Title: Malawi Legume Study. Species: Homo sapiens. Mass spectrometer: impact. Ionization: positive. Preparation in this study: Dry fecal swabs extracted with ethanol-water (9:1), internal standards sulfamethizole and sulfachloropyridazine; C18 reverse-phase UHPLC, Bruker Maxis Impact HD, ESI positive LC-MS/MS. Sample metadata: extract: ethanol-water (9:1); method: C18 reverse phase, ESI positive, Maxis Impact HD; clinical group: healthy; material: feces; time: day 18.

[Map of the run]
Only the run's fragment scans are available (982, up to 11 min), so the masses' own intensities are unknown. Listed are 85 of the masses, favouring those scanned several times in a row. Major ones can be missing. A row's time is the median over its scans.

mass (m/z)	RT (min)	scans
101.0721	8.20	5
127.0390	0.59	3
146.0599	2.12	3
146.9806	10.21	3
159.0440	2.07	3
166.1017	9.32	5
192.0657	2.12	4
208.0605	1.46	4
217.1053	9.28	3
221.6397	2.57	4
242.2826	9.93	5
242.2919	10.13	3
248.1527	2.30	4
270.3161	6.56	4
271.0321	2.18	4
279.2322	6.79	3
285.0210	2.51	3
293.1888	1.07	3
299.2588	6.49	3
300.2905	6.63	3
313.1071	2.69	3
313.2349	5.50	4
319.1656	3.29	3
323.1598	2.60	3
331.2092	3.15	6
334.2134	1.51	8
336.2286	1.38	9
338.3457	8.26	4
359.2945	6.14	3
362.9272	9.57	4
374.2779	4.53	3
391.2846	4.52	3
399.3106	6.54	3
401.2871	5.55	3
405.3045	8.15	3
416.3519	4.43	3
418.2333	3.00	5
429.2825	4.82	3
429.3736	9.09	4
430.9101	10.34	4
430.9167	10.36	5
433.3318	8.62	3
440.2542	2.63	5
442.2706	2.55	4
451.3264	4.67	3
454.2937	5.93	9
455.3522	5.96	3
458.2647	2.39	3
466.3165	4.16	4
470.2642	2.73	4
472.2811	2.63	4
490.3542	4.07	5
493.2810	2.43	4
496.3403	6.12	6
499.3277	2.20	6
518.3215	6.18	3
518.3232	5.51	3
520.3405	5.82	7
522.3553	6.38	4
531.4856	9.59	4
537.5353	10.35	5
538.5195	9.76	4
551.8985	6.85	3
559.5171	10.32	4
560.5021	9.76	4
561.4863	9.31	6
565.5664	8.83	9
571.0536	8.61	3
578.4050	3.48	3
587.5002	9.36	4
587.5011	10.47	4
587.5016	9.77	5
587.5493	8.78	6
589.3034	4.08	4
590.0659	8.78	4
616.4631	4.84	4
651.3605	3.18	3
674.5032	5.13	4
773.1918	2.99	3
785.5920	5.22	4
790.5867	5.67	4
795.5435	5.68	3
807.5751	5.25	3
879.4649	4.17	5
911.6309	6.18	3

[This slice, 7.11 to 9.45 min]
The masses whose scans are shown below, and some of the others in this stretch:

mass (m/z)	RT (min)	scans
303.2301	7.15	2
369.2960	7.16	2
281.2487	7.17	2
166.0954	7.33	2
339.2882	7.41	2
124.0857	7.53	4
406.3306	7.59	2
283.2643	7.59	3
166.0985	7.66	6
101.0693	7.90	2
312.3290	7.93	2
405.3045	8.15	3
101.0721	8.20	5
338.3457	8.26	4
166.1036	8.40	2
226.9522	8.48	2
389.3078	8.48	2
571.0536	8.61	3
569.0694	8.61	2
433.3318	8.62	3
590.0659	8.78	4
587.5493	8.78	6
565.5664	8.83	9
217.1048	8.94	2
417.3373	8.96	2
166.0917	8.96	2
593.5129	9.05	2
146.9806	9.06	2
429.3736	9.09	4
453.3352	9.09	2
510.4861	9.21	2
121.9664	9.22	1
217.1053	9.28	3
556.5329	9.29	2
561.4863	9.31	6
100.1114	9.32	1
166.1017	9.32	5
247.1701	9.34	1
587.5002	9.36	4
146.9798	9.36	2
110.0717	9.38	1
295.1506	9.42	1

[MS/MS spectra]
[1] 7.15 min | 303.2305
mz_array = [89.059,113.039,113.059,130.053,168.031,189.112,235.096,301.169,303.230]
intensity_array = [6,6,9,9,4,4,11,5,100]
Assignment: Best ion formula, uncertain: C20H31O2+. This scan alone may not settle the call.

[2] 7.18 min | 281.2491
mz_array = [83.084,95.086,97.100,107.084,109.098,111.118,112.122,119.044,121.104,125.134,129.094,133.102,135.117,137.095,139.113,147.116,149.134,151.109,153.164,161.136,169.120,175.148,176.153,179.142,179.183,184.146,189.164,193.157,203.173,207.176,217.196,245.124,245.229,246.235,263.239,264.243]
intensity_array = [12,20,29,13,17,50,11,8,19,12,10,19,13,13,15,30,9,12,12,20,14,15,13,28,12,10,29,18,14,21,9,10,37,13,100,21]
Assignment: The ion is C18H33O2+.

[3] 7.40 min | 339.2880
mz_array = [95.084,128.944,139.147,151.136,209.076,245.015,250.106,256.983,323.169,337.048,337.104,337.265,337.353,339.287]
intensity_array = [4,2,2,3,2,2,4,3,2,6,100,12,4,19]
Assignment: Best ion formula, uncertain: C21H39O3+. This scan alone may not settle the call. Some main peaks are unassigned, so the spectrum may be mixed.

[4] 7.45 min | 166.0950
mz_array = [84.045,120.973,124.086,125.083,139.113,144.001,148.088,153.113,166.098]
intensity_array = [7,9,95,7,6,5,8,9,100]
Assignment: C8H12N3O+; most likely C8H11N3O as [M+H]+. No structure assigned. (p = 0.86).
Structure candidates for C8H11N3O [M+H]+, most likely first:
- CC(=O)Nc1ccc(C)c(N)n1 (in silico) 0.08
- CC(=O)Nc1cc(C)cc(N)n1 (in silico) 0.04
- CC(=O)Nc1nc(N)ccc1C (in silico) 0.03
- something else 0.85
Assigned peaks:
- 166.098 C8H12N3O+ (precursor)
- 148.088 C8H10N3+ (loss of H2O)
- 124.086 C6H10N3+ (loss of C2H2O)
- 84.045 C4H6NO+ (loss of C4H6N2)

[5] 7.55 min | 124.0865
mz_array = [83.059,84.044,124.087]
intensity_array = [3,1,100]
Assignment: The ion is C6H10N3+. This scan alone may not settle the call.

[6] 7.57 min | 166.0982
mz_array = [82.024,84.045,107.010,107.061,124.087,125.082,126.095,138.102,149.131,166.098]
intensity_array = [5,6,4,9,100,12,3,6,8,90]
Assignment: C8H12N3O+; most likely C8H11N3O as [M+H]+. No structure assigned. (p = 0.82).
Structure candidates for C8H11N3O [M+H]+, most likely first:
- N-(2,4-diaminophenyl)acetamide, CC(=O)Nc1ccc(N)cc1N 0.06
- CC(=O)Nc1ccc(C)c(N)n1 (in silico) 0.05
- CC(=O)Nc1nc(N)ccc1C (in silico) 0.04
- CC(=O)Nc1cc(C)cc(N)n1 (in silico) 0.04
- something else 0.81
Assigned peaks:
- 166.098 C8H12N3O+ (precursor)
- 138.102 C7H12N3+ (loss of CO)
- 124.087 C6H10N3+ (loss of C2H2O)
- 107.061 C6H7N2+ (loss of C2H5NO)
- 84.045 C4H6NO+ (loss of C4H6N2)

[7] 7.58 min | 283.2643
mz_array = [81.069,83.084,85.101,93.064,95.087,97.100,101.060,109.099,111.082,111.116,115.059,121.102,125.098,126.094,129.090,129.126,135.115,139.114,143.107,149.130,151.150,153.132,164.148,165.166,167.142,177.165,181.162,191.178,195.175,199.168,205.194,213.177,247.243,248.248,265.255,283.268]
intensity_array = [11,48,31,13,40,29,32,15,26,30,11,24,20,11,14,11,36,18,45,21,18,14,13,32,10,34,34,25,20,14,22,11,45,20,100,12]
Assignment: C18H35O2+; most likely C18H34O2 as [M+H]+. No structure assigned. (p = 0.85).
Assigned peaks:
- 265.255 C18H33O+ (loss of H2O)
- 247.243 C18H31+ (loss of 2 H2O)
- 205.194 C15H25+
- 199.168 C12H23O2+ (loss of C6H12)
- 195.175 C13H23O+ (loss of C5H12O)
- 167.142 C11H19O+
- 143.107 C8H15O2+
- 129.090 C7H13O2+
- 121.102 C9H13+
- 111.116 C8H15+
- 111.082 C7H11O+
- 101.060 C5H9O2+
- 97.100 C7H13+
- 95.087 C7H11+
- 85.101 C6H13+
- 81.069 C6H9+

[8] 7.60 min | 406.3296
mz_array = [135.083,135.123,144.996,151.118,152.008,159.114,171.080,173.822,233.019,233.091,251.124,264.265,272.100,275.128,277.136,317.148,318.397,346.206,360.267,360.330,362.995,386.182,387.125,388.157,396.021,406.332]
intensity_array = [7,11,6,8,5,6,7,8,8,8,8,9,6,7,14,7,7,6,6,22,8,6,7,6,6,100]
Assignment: Best ion formula, uncertain: C25H44NO3+. This scan alone may not settle the call.

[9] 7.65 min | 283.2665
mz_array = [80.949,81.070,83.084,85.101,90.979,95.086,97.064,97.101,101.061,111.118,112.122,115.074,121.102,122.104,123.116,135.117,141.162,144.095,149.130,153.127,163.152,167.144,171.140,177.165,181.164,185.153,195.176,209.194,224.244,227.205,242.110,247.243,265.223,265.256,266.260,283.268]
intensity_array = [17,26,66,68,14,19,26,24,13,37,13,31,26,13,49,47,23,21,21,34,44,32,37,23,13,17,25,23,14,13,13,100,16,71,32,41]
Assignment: Losses from the precursor: H2O to 265.256, C4H8 to 227.205. By mass alone: 167.144 C11H19O+, 81.070 C6H9+.

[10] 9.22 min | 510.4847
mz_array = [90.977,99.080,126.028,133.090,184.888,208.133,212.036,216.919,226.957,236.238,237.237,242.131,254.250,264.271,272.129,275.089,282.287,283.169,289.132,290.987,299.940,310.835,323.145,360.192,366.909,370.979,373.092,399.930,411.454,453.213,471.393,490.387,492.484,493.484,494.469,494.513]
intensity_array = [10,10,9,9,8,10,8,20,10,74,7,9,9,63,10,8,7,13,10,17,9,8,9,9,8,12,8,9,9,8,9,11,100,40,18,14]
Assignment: The ion is C32H64NO3+. This scan alone may not settle the call.

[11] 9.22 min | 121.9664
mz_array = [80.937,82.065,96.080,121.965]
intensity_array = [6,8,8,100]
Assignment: Reads as inorganic or metal-containing ion. This scan alone may not settle the call. (p = 0.52)

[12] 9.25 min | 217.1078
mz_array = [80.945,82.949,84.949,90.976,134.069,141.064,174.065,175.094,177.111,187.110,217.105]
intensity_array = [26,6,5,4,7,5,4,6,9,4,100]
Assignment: Reads as inorganic or metal-containing ion. This scan alone may not settle the call. (p = 0.71)

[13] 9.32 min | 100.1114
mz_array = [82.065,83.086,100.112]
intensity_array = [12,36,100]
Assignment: The ion is C6H14N+. (p = 1.00).
Assigned peaks:
- 100.112 C6H14N+ (precursor)
- 83.086 C6H11+ (loss of NH3)

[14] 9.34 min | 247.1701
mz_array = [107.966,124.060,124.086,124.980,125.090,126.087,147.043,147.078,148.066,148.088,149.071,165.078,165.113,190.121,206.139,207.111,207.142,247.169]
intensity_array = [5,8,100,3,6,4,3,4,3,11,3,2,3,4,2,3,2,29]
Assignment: Best ion formula, uncertain: C16H23O2+. This scan alone may not settle the call. Some main peaks are unassigned, so the spectrum may be mixed.

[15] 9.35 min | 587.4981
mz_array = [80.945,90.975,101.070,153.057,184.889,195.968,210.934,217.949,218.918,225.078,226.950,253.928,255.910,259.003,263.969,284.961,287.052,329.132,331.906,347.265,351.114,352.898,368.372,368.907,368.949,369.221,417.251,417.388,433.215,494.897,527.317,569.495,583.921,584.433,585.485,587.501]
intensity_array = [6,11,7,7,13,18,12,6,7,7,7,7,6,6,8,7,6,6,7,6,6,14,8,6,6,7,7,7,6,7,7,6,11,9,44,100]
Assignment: Best ion formula, uncertain: C36H68NaO4+. This scan alone may not settle the call.

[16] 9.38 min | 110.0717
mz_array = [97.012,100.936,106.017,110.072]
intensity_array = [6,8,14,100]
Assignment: Best ion formula, uncertain: C5H8N3+.

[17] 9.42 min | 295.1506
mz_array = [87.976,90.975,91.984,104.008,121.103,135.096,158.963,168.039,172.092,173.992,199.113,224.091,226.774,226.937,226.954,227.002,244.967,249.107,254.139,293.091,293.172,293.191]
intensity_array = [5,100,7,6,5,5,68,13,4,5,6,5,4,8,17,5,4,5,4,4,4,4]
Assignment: Reads as inorganic or metal-containing ion. (p = 0.80)

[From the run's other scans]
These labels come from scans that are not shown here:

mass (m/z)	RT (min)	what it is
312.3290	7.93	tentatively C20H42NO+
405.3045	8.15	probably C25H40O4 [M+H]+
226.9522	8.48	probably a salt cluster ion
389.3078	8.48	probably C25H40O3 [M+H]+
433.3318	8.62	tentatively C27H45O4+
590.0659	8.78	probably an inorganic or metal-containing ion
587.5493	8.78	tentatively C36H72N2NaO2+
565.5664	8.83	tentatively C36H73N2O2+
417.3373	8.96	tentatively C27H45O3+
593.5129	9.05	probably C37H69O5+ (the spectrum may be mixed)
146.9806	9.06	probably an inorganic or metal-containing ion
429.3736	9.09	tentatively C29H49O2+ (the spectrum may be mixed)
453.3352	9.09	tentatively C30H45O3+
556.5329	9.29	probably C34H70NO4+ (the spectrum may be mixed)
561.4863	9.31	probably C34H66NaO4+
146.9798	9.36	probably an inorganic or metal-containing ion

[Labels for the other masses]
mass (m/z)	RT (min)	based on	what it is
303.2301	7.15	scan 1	tentatively C20H31O2+
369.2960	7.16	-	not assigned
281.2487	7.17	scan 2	probably C18H33O2+
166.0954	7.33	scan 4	probably C8H11N3O [M+H]+
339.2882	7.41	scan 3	tentatively C21H39O3+ (the spectrum may be mixed)
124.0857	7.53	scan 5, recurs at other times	probably C6H10N3+ (perhaps background, or a peak's tail)
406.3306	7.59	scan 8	tentatively C25H44NO3+
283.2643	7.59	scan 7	probably C18H34O2 [M+H]+
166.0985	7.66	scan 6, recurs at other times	probably C8H11N3O [M+H]+ (perhaps background, or a peak's tail)
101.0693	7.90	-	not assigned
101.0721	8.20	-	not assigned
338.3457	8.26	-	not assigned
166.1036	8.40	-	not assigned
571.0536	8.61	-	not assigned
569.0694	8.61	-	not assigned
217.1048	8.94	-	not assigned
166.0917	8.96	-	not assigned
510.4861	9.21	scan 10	probably C32H64NO3+
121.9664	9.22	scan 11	probably an inorganic or metal-containing ion
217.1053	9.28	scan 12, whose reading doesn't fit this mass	not assigned
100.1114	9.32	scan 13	C6H14N+
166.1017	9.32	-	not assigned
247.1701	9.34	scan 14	tentatively C16H23O2+ (the spectrum may be mixed)
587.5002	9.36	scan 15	tentatively C36H68NaO4+
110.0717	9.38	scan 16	tentatively C5H8N3+
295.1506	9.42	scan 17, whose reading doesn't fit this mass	not assigned